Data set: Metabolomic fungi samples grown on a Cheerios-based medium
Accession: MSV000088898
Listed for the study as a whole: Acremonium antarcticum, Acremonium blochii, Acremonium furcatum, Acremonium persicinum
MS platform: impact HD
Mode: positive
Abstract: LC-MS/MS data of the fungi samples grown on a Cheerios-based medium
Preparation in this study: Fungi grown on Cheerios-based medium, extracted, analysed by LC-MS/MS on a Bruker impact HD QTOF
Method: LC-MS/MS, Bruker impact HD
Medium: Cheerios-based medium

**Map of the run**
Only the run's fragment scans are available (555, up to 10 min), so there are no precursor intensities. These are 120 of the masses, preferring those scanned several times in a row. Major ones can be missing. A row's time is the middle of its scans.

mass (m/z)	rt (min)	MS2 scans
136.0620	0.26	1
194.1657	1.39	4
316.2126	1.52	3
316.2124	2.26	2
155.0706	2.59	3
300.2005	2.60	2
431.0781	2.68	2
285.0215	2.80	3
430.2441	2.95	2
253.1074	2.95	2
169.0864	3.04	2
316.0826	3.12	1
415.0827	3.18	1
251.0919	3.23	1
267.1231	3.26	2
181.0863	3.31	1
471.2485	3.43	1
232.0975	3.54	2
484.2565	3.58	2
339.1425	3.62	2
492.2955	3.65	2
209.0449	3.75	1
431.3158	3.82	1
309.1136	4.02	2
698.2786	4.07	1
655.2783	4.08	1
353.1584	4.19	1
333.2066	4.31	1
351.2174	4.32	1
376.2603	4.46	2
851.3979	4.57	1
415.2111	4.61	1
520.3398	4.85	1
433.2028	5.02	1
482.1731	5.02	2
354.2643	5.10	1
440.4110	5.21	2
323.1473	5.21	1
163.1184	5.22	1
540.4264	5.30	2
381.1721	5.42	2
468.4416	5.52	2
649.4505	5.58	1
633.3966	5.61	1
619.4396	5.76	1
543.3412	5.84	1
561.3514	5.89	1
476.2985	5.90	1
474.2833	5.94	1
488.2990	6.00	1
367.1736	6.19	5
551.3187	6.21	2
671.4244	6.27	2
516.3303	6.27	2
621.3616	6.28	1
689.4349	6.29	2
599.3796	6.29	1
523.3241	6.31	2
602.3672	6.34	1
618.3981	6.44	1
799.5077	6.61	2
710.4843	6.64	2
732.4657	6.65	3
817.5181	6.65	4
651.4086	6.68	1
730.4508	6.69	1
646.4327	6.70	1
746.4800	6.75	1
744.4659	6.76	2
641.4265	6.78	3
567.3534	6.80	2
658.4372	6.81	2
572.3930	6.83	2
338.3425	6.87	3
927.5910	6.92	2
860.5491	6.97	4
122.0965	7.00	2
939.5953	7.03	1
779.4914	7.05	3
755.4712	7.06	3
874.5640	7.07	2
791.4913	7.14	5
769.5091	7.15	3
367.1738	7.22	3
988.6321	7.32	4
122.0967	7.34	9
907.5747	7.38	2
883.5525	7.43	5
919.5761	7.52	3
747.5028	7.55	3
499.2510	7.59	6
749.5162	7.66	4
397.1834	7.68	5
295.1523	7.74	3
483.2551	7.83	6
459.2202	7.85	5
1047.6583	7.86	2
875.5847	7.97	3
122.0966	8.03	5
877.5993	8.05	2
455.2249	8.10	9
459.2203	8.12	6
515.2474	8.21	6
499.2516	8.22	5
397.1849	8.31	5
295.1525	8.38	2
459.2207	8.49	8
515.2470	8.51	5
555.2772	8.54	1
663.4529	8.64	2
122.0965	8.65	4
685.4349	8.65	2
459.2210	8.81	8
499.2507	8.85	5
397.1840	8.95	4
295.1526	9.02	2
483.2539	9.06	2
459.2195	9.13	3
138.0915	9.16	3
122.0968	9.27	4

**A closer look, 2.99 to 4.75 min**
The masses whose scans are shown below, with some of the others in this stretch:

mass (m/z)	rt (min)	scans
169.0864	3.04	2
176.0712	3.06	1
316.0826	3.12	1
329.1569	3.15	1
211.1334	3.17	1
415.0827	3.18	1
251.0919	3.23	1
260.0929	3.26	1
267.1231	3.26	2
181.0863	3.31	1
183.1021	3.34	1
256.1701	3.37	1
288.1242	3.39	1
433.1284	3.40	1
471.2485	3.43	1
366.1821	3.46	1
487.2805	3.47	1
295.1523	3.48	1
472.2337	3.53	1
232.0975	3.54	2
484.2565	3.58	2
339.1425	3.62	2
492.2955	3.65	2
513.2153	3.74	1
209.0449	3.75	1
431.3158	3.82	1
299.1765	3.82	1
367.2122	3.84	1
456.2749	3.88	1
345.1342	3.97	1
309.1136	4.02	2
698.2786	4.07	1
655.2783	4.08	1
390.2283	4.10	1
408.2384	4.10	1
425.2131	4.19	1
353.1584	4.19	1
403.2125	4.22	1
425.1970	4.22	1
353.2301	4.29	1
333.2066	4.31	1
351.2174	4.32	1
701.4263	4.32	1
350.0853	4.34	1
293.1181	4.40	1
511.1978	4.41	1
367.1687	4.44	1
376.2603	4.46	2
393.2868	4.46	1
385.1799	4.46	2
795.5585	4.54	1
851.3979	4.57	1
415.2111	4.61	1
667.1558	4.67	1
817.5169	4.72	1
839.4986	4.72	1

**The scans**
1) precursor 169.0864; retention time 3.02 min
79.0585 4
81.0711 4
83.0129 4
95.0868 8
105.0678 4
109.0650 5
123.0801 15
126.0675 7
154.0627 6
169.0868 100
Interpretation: C9H13O3+; most likely C9H12O3 as [M+H]+. No structure assigned.
Candidates for C9H12O3 [M+H]+, with the chance of each: CCc1oc(=O)c(C)c(O)c1C, p=0.26 | Germicidin D, Cc1c(O)cc(C(C)C)oc1=O, p=0.07 | 2-ethyl-5-hydroxy-3,6-dimethylpyran-4-one, CCc1oc(C)c(O)c(=O)c1C, p=0.05 | 3,6-diethyl-4-hydroxypyran-2-one, CCc1cc(O)c(CC)c(=O)o1, p=0.03 | 2-(hydroxymethyl)-5-propan-2-ylpyran-4-one, CC(C)c1coc(CO)cc1=O, p=0.03 | not listed, p=0.56
Peak assignments: 169.0868 precursor | 123.0801 C8H11O+ loss of CH2O2 | 109.0650 C7H9O+ loss of C2H4O2 | 95.0868 C7H11+ loss of C2H2O3 | 83.0129 C4H3O2+ loss of C5H10O | 81.0711 C6H9+ loss of C3H4O3

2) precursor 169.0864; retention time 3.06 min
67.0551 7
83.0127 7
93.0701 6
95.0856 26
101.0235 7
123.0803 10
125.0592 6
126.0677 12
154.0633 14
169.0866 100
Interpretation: C9H13O3+; most likely C9H12O3 as [M+H]+. No structure assigned.
Candidates for C9H12O3 [M+H]+, with the chance of each: CCc1oc(=O)c(C)c(O)c1C, p=0.05 | Germicidin D, Cc1c(O)cc(C(C)C)oc1=O, p=0.05 | not listed, p=0.90
Peak assignments: 169.0866 precursor | 125.0592 C7H9O2+ loss of C2H4O | 123.0803 C8H11O+ loss of CH2O2 | 101.0235 C4H5O3+ loss of C5H8 | 95.0856 C7H11+ loss of C2H2O3 | 93.0701 C7H9+ loss of C2H4O3 | 83.0127 C4H3O2+ loss of C5H10O | 67.0551 C5H7+ loss of C4H6O3

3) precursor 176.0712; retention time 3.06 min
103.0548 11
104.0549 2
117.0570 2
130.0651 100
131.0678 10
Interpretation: Likely Indole-3-acetic acid, O=C(O)Cc1c[nH]c2ccccc12 (C10H9NO2, [M+H]+).
Candidates for C10H9NO2 [M+H]+, with the chance of each: Indole-3-acetic acid, O=C(O)Cc1c[nH]c2ccccc12, p=0.71 | not listed, p=0.29
Peak assignments: 130.0651 C9H8N+ indolylmethyl (quinolinium) | 103.0548 C8H7+ loss of C2H3NO2

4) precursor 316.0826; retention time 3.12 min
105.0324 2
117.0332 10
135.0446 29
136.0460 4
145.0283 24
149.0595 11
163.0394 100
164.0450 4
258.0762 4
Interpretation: Composition C16H14NO6+; not identified further.
Peak assignments: 163.0394 C9H7O3+ loss of C7H7NO3 | 149.0595 C9H9O2+ loss of C7H5NO4 | 145.0283 C9H5O2+ loss of C7H9NO4 | 135.0446 C8H7O2+ loss of C8H7NO4 | 117.0332 C8H5O+ loss of C8H9NO5

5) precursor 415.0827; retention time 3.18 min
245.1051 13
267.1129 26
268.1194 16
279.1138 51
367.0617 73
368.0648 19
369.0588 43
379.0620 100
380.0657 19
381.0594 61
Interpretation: Precursor loses 2 H2O to 379.0620. No confident formula. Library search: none.

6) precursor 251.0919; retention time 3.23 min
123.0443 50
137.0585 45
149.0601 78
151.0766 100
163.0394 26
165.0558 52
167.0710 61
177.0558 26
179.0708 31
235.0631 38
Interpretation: Tentative composition C13H15O5+.
Peak assignments: 179.0708 C10H11O3+ loss of C3H4O2 | 177.0558 C10H9O3+ loss of C3H6O2 | 167.0710 C9H11O3+ loss of C4H4O2 | 165.0558 C9H9O3+ loss of C4H6O2 | 163.0394 C9H7O3+ loss of C4H8O2 | 151.0766 C9H11O2+ loss of C4H4O3 | 149.0601 C9H9O2+ loss of C4H6O3

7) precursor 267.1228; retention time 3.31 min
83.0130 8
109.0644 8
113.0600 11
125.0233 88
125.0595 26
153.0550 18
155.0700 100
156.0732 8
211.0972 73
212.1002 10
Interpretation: C14H19O5+; most likely C14H18O5 as [M+H]+. No structure assigned.
Candidates for C14H18O5 [M+H]+, with the chance of each: CCC(=O)C(C)C(=O)C(C)c1cc(O)c(C)c(=O)o1 (in silico), p=0.20 | not listed, p=0.80
Peak assignments: 211.0972 C11H15O4+ loss of C3H4O | 155.0700 C8H11O3+ loss of C6H8O2 | 153.0550 C8H9O3+ loss of C6H10O2 | 125.0595 C7H9O2+ loss of C7H10O3 | 125.0233 C6H5O3+ loss of C8H14O2 | 113.0600 C6H9O2+ loss of C8H10O3 | 109.0644 C7H9O+ loss of C7H10O4 | 83.0130 C4H3O2+ loss of C10H16O3

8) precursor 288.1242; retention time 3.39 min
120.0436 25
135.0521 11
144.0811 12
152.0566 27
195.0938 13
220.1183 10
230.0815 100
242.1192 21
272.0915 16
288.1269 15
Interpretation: Precursor loses CH2O2 to 242.1192. Small ions: 144.0811 C10H10N+. No confident formula. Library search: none.

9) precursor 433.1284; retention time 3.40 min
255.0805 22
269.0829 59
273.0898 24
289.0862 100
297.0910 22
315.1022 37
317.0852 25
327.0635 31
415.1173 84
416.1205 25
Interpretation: Tentative composition C25H21O7+.
Peak assignments: 415.1173 C25H19O6+ loss of H2O | 327.0635 C21H11O4+ loss of C4H10O3 | 315.1022 C21H15O3+ loss of C4H6O4 | 297.0910 C21H13O2+ loss of C4H8O5 | 289.0862 C19H13O3+ loss of C6H8O4 | 273.0898 C19H13O2+ loss of C6H8O5 | 269.0829 C16H13O4+ loss of C9H8O3 | 255.0805 C19H11O+ loss of C6H10O6

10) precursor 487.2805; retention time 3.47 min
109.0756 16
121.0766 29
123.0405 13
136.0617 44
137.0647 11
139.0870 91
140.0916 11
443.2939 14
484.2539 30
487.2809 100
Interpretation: Precursor loses CO2 to 443.2939. Candidate ion formulas, none certain: C27H39N2O6+ 0.29. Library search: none.

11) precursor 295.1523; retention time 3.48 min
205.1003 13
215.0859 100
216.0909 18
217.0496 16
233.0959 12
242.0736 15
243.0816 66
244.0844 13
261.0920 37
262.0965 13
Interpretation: Tentative composition C16H23O5+. A better scan would help confirm this. Much of the strong signal is not assigned to this ion.

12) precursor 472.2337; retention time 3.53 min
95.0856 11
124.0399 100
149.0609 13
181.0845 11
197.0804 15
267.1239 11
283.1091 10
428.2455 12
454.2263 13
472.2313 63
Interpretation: Tentative composition C26H34NO7+.
Peak assignments: 472.2313 precursor | 454.2263 C26H32NO6+ loss of H2O | 428.2455 C25H34NO5+ loss of CO2 | 267.1239 C14H19O5+ | 197.0804 C10H13O4+ | 149.0609 C9H9O2+ | 124.0399 C6H6NO2+ | 95.0856 C7H11+

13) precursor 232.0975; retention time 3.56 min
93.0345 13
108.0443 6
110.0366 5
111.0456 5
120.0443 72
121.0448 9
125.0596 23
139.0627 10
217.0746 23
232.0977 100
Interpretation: C13H14NO3+; most likely C13H13NO3 as [M+H]+. No structure assigned.
Peak assignments: 232.0977 precursor | 125.0596 C7H9O2+ loss of C6H5NO | 120.0443 C7H6NO+ loss of C6H8O2 | 111.0456 C6H7O2+ loss of C7H7NO | 108.0443 C6H6NO+ loss of C7H8O2 | 93.0345 C6H5O+ loss of C7H9NO2

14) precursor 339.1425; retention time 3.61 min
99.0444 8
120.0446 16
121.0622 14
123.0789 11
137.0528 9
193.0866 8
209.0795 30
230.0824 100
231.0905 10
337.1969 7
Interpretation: Composition C17H23O7+; not identified further. A better scan would help confirm this. Much of the strong signal is not assigned to this ion.

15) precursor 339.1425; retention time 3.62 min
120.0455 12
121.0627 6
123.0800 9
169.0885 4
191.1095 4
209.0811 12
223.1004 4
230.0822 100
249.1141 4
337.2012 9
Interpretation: Composition C17H23O7+; not identified further. A better scan would help confirm this. Much of the strong signal is not assigned to this ion.

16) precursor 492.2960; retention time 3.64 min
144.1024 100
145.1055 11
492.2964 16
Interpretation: Tentative composition C27H42NO7+.
Peak assignments: 492.2964 precursor | 144.1024 C7H14NO2+

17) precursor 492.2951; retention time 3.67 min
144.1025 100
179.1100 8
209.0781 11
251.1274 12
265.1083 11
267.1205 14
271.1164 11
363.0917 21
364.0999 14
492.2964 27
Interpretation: Tentative composition C27H42NO7+.
Peak assignments: 492.2964 precursor | 271.1164 C13H19O6+ | 265.1083 C14H17O5+ | 251.1274 C14H19O4+ | 144.1025 C7H14NO2+

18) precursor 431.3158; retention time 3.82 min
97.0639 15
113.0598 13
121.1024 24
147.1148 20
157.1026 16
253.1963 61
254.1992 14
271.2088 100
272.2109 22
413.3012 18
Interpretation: C27H43O4+; most likely C27H42O4 as [M+H]+. No structure assigned.

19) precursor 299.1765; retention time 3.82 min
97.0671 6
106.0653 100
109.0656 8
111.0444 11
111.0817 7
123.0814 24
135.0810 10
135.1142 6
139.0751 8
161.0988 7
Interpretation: Small ions: 111.0817 C7H11O+, 106.0653 C7H8N+. Candidate ion formulas, none certain: C18H23N2O2+ 0.27. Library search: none.

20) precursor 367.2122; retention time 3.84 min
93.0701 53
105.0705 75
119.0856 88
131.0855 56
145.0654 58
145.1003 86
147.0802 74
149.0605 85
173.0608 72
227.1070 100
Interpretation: C20H31O6+; most likely C20H30O6 as [M+H]+. No structure assigned.
Peak assignments: 173.0608 C11H9O2+ | 149.0605 C9H9O2+ | 147.0802 C10H11O+ | 145.1003 C11H13+ | 145.0654 C10H9O+ | 131.0855 C10H11+ | 119.0856 C9H11+ | 105.0705 C8H9+ | 93.0701 C7H9+

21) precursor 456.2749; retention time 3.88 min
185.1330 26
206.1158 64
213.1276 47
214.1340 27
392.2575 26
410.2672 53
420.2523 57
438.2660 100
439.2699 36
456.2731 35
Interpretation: Tentative composition C27H38NO5+.
Peak assignments: 456.2731 precursor | 438.2660 C27H36NO4+ loss of H2O | 420.2523 C27H34NO3+ loss of 2 H2O | 410.2672 C26H36NO3+ loss of CH2O2 | 392.2575 C26H34NO2+ loss of CH2O2 + H2O | 213.1276 C15H17O+ | 185.1330 C14H17+

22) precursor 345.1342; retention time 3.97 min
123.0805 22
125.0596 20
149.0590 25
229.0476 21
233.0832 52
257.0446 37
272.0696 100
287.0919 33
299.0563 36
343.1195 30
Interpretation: Tentative composition C19H21O6+.
Peak assignments: 287.0919 C16H15O5+ loss of C3H6O | 257.0446 C14H9O5+ loss of C5H12O | 233.0832 C13H13O4+ loss of C6H8O2 | 149.0590 C9H9O2+ loss of C10H12O4 | 125.0596 C7H9O2+ | 123.0805 C8H11O+

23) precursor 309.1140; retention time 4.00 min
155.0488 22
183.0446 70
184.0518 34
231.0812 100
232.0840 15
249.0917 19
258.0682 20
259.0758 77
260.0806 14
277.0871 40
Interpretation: C19H17O4+; most likely C19H16O4 as [M+H]+. No structure assigned.
Peak assignments: 277.0871 C18H13O3+ loss of CH4O | 259.0758 C18H11O2+ | 249.0917 C17H13O2+ loss of C2H4O2 | 231.0812 C17H11O+ loss of C2H6O3 | 183.0446 C12H7O2+ loss of C7H10O2 | 155.0488 C11H7O+ loss of C8H10O3

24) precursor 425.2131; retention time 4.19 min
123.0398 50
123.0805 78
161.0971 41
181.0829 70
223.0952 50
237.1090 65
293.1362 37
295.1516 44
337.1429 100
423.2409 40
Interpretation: No confident formula. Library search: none.

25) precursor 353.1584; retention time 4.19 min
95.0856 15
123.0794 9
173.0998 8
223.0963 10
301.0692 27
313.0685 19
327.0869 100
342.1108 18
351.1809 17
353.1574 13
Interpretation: Small ions: 95.0856 C7H11+. No confident formula. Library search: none.

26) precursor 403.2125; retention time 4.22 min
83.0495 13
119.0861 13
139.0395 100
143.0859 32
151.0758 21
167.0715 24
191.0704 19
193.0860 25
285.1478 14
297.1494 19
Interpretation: C23H30O6, [M+H]+: Citreoviridin or an isomer (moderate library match). COc1cc(=O)oc(C=CC=CC=CC(C)=CC2(C)OC(C)C(C)(O)C2O)c1C The spectrum does not separate it from Citreoviridin 1b (COc1cc(C=CC=CC=CC(C)=CC2(C)OC(C)C(C)(O)C2O)oc(=O)c1C).
Peak assignments: 297.1494 C19H21O3+ loss of C4H10O3 | 285.1478 C18H21O3+ loss of C5H10O3 | 193.0860 C11H13O3+ | 191.0704 C11H11O3+ | 167.0715 C9H11O3+ | 151.0758 C9H11O2+ | 143.0859 C11H11+ | 139.0395 C7H7O3+ | 119.0861 C9H11+ | 83.0495 C5H7O+

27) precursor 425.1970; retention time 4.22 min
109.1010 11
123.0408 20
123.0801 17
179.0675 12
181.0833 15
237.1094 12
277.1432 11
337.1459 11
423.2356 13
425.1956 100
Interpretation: Appears at about the same time as scan 26, and the two masses fit one molecule, C23H30O6, as [M+H]+ there and [M+Na]+ here. That would make the ion C23H30NaO6+.
Peak assignments: 425.1956 precursor | 337.1459 C21H21O4+ | 181.0833 C8H14NaO3+ | 179.0675 C8H12NaO3+ | 123.0801 C8H11O+ | 109.1010 C8H13+

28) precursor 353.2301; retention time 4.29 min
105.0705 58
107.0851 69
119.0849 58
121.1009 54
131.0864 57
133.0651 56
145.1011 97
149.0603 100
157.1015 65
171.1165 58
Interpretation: Small ions: 157.1015 C12H13+, 131.0864 C10H11+, 105.0705 C8H9+. Candidate ion formulas, none certain: C20H33O5+ 0.45. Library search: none.

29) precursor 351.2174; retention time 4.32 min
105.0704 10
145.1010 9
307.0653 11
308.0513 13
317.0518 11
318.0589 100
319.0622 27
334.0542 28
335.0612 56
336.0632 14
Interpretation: C20H31O5+; most likely C20H30O5 as [M+H]+. No structure assigned. Much of the strong signal is not assigned to this ion.

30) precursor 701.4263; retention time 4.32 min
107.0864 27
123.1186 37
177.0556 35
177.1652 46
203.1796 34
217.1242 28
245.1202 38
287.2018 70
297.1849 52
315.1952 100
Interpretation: Tentative composition C40H61O10+.
Candidates for C40H60O10 [M+H]+, with the chance of each: C=C1CCC2C(C)(CO)C(O)CCC2(C)C1CC=C1C(=O)OCC1OC(=O)C(=CCO)C(O)CC1C(=C)CCC2C(C)(CO)C(O)CCC12C, p=0.10 | Efomycin K, CC(O)C(C)C=CC(=O)C(C)C(O)C(C)C1OC(=O)C=CC=CC(C)C(C(C)C(O)C(C)C(=O)C=CC(C)C(C)O)OC(=O)C=CC=CC1C, p=0.05 | not listed, p=0.85
Peak assignments: 315.1952 C20H27O3+ | 297.1849 C20H25O2+ | 287.2018 C19H27O2+ | 217.1242 C14H17O2+ | 203.1796 C15H23+ | 177.1652 C13H21+ | 177.0556 C10H9O3+ | 107.0864 C8H11+

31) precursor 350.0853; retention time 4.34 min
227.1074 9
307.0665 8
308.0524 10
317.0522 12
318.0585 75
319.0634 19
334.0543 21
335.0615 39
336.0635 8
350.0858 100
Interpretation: Precursor loses CH4O to 318.0585. Candidate ion formulas, none certain: C20H16NO3S+ 0.23; C14H17NNaO8+ 0.19. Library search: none.

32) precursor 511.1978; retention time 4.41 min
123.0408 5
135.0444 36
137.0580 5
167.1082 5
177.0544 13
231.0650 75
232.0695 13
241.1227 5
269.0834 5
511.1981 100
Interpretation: Tentatively Terreulactone A, COc1ccc(-c2cc3c(c(=O)o2)CC2(O)C(C)(CCC45OC(=O)C(OC)(C(=O)C24C)C5(C)C)O3)cc1 or a related isomer (C28H30O9, [M+H]+).
Candidates for C28H30O9 [M+H]+, with the chance of each: Terreulactone A, COc1ccc(-c2cc3c(c(=O)o2)CC2(O)C(C)(CCC45OC(=O)C(OC)(C(=O)C24C)C5(C)C)O3)cc1, p=0.35 | Millmerranone E, COc1ccc(-c2cc3c(c(=O)o2)CC2(O)C(C)(CCC4(O)C(C)(C)C5=C(OCO5)C(=O)C24C)O3)cc1, p=0.23 | not listed, p=0.42
Peak assignments: 511.1981 precursor | 269.0834 C16H13O4+ | 241.1227 C16H17O2+ | 231.0650 C13H11O4+ | 177.0544 C10H9O3+ | 167.1082 C10H15O2+ | 135.0444 C8H7O2+

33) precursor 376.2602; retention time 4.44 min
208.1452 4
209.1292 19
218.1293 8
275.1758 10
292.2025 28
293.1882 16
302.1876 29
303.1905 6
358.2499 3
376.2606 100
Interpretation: Likely CC(C)(C)C(=O)Nc1cc(NC(=O)C(C)(C)C)cc(NC(=O)C(C)(C)C)c1 (C21H33N3O3, [M+H]+).
Candidates for C21H33N3O3 [M+H]+, with the chance of each: CC(C)(C)C(=O)Nc1cc(NC(=O)C(C)(C)C)cc(NC(=O)C(C)(C)C)c1, p=0.71 | not listed, p=0.29
Peak assignments: 376.2606 precursor | 358.2499 C21H32N3O2+ loss of H2O | 302.1876 C17H24N3O2+ loss of C4H10O | 292.2025 C16H26N3O2+ (*Nc1cc(NC(=O)C(C)(C)C)cc(NC(=O)C(C)(C)C)c1) | 275.1758 C16H23N2O2+ (*c1cc(NC(=O)C(C)(C)C)cc(NC(=O)C(C)(C)C)c1) | 218.1293 C12H16N3O+ loss of C9H18O2 | 209.1292 C11H17N2O2+ loss of C10H17NO | 208.1452 C11H18N3O+ loss of C10H16O2

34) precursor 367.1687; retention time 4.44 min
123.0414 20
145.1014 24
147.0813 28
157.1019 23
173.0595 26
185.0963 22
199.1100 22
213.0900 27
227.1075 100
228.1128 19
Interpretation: Candidate ion formulas, none certain: C18H27N2O4S+ 0.63. If right, neutral C18H26N2O4S, [M+H]+. Under C18H27N2O4S+: fragment formulas: 185.0963 C13H13O+, 173.0595 C11H9O2+, 157.1019 C12H13+, 147.0813 C10H11O+, 145.1014 C11H13+. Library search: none.

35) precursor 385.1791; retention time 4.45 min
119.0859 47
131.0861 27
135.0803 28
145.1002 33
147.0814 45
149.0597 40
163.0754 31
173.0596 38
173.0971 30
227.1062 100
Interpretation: Candidate ion formulas, none certain: C26H25O3+ 0.51; C18H29N2O5S+ 0.20. Under C26H25O3+: fragment formulas: 227.1062 C15H15O2+, 173.0971 C12H13O+, 173.0596 C11H9O2+, 163.0754 C10H11O2+, 149.0597 C9H9O2+, 147.0814 C10H11O+, 145.1002 C11H13+, 135.0803 C9H11O+, 131.0861 C10H11+, 119.0859 C9H11+. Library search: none.

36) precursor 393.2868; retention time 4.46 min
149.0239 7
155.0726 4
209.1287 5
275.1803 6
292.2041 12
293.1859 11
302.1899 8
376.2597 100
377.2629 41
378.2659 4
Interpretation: Appears at about the same time as scan 33, and together they fit one molecule, C21H33N3O3, as [M+H]+ there and [M+NH4]+ here. Tentatively CC(C)(C)C(=O)Nc1cc(NC(=O)C(C)(C)C)cc(NC(=O)C(C)(C)C)c1 (C21H33N3O3, [M+NH4]+). Likely class: Benzene and substituted derivatives.
Candidates for C21H33N3O3 [M+NH4]+, with the chance of each: CC(C)(C)C(=O)Nc1cc(NC(=O)C(C)(C)C)cc(NC(=O)C(C)(C)C)c1, p=0.64 | N-[3,5-bis(2-methylbutanoylamino)phenyl]-2-methylbutanamide, CCC(C)C(=O)Nc1cc(NC(=O)C(C)CC)cc(NC(=O)C(C)CC)c1, p=0.05 | not listed, p=0.31
Peak assignments: 376.2597 C21H34N3O3+ loss of NH3 | 293.1859 C16H25N2O3+ loss of C5H12N2 | 209.1287 C11H17N2O2+ loss of C10H20N2O | 149.0239 C8H5O3+

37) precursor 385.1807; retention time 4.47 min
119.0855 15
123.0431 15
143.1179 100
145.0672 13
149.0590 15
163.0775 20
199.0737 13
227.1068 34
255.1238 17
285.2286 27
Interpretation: Small ions: 119.0855 C9H11+. No confident formula. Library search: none.

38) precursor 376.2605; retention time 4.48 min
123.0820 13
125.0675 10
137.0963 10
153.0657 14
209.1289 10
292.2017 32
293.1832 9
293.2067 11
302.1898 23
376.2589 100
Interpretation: Tentatively CC(C)(C)C(=O)Nc1cc(NC(=O)C(C)(C)C)cc(NC(=O)C(C)(C)C)c1 (C21H33N3O3, [M+H]+). A better scan would help confirm this.
Candidates for C21H33N3O3 [M+H]+, with the chance of each: CC(C)(C)C(=O)Nc1cc(NC(=O)C(C)(C)C)cc(NC(=O)C(C)(C)C)c1, p=0.65 | not listed, p=0.35
Peak assignments: 376.2589 precursor | 292.2017 C16H26N3O2+ loss of C5H8O | 209.1289 C11H17N2O2+ loss of C10H17NO | 153.0657 C7H9N2O2+ | 137.0963 C9H13O+ | 123.0820 C8H11O+

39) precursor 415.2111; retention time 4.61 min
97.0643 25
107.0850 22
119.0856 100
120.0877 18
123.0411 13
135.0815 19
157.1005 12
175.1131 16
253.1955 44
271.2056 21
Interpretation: C24H31O6+; most likely C24H30O6 as [M+H]+. No structure assigned.
Peak assignments: 271.2056 C19H27O+ loss of C5H4O5 | 253.1955 C19H25+ loss of C5H6O6 | 175.1131 C12H15O+ | 157.1005 C12H13+ | 135.0815 C9H11O+ | 119.0856 C9H11+ | 107.0850 C8H11+ | 97.0643 C6H9O+

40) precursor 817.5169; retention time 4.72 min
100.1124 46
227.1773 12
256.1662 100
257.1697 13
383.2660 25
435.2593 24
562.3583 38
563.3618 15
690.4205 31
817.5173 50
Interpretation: Tentative composition C41H69N8O9+.
Peak assignments: 817.5173 precursor | 256.1662 C12H22N3O3+ | 227.1773 C12H23N2O2+ | 100.1124 C6H14N+

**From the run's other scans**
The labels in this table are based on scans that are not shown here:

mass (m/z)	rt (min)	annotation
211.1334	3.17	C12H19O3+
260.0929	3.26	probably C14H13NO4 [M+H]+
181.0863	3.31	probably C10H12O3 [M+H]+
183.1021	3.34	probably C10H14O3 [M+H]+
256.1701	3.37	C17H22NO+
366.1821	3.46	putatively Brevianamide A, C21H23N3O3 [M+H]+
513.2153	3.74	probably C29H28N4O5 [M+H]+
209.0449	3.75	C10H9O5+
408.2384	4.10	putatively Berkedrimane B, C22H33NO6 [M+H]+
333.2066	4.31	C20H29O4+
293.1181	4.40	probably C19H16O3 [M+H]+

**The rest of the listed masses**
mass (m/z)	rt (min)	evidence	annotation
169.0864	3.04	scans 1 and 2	probably C9H12O3 [M+H]+
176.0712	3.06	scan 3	likely Indole-3-acetic acid, C10H9NO2 [M+H]+
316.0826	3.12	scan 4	C16H14NO6+
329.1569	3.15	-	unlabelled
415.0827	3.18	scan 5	unlabelled
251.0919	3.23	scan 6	tentatively C13H15O5+
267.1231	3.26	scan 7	probably C14H18O5 [M+H]+
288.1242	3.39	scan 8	unlabelled
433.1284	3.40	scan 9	tentatively C25H21O7+
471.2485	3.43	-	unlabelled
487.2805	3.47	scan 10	unlabelled
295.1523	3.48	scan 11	tentatively C16H23O5+ (the spectrum may be mixed)
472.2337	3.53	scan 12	tentatively C26H34NO7+
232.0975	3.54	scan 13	probably C13H13NO3 [M+H]+
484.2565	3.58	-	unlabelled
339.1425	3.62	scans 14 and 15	probably C17H23O7+ (the spectrum may be mixed)
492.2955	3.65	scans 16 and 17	tentatively C27H42NO7+
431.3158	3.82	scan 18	probably C27H42O4 [M+H]+
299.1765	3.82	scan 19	unlabelled
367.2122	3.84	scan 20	probably C20H30O6 [M+H]+
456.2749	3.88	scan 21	tentatively C27H38NO5+
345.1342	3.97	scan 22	tentatively C19H21O6+
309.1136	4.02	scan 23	probably C19H16O4 [M+H]+
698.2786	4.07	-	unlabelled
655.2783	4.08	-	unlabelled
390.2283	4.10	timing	probably [M+H-H2O]+ of the molecule that gives 408.2384 (putatively Berkedrimane B)
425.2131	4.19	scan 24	unlabelled
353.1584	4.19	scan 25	unlabelled
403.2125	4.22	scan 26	tentatively Citreoviridin or an isomer, C23H30O6 [M+H]+
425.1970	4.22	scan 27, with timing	probably [M+Na]+ of the molecule that gives 403.2125 (tentatively Citreoviridin or an isomer)
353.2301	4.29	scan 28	unlabelled
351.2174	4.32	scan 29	probably C20H30O5 [M+H]+ (the spectrum may be mixed)
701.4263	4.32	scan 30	tentatively C40H61O10+
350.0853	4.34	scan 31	unlabelled
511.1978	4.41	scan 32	tentatively Terreulactone A or an isomer, C28H30O9 [M+H]+
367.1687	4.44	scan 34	unlabelled
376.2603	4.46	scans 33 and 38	likely CC(C)(C)C(=O)Nc1cc(NC(=O)C(C)(C)C)cc(NC(=O)C(C)(C)C)c1, C21H33N3O3 [M+H]+, usually a lab contaminant
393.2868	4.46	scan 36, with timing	probably [M+NH4]+ of the molecule that gives 376.2603 (C21H33N3O3), usually a lab contaminant
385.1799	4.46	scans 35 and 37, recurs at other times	unlabelled (perhaps background, or a peak's tail)
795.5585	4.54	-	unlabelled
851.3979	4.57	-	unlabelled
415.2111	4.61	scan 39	probably C24H30O6 [M+H]+
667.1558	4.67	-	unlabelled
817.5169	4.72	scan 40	tentatively C41H69N8O9+
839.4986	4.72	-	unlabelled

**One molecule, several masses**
- At 4.10 min, 2 masses probably come from one molecule, putatively Berkedrimane B (C22H33NO6): 408.2384 [M+H]+ and 390.2283 [M+H-H2O]+.
- At 4.22 min, 2 masses probably come from one molecule, tentatively Citreoviridin or an isomer (C23H30O6): 403.2125 [M+H]+ and 425.1970 [M+Na]+.
- At 4.46 min, 2 masses probably come from one molecule, likely CC(C)(C)C(=O)Nc1cc(NC(=O)C(C)(C)C)cc(NC(=O)C(C)(C)C)c1 (C21H33N3O3), usually a lab contaminant: 376.2603 [M+H]+ and 393.2868 [M+NH4]+.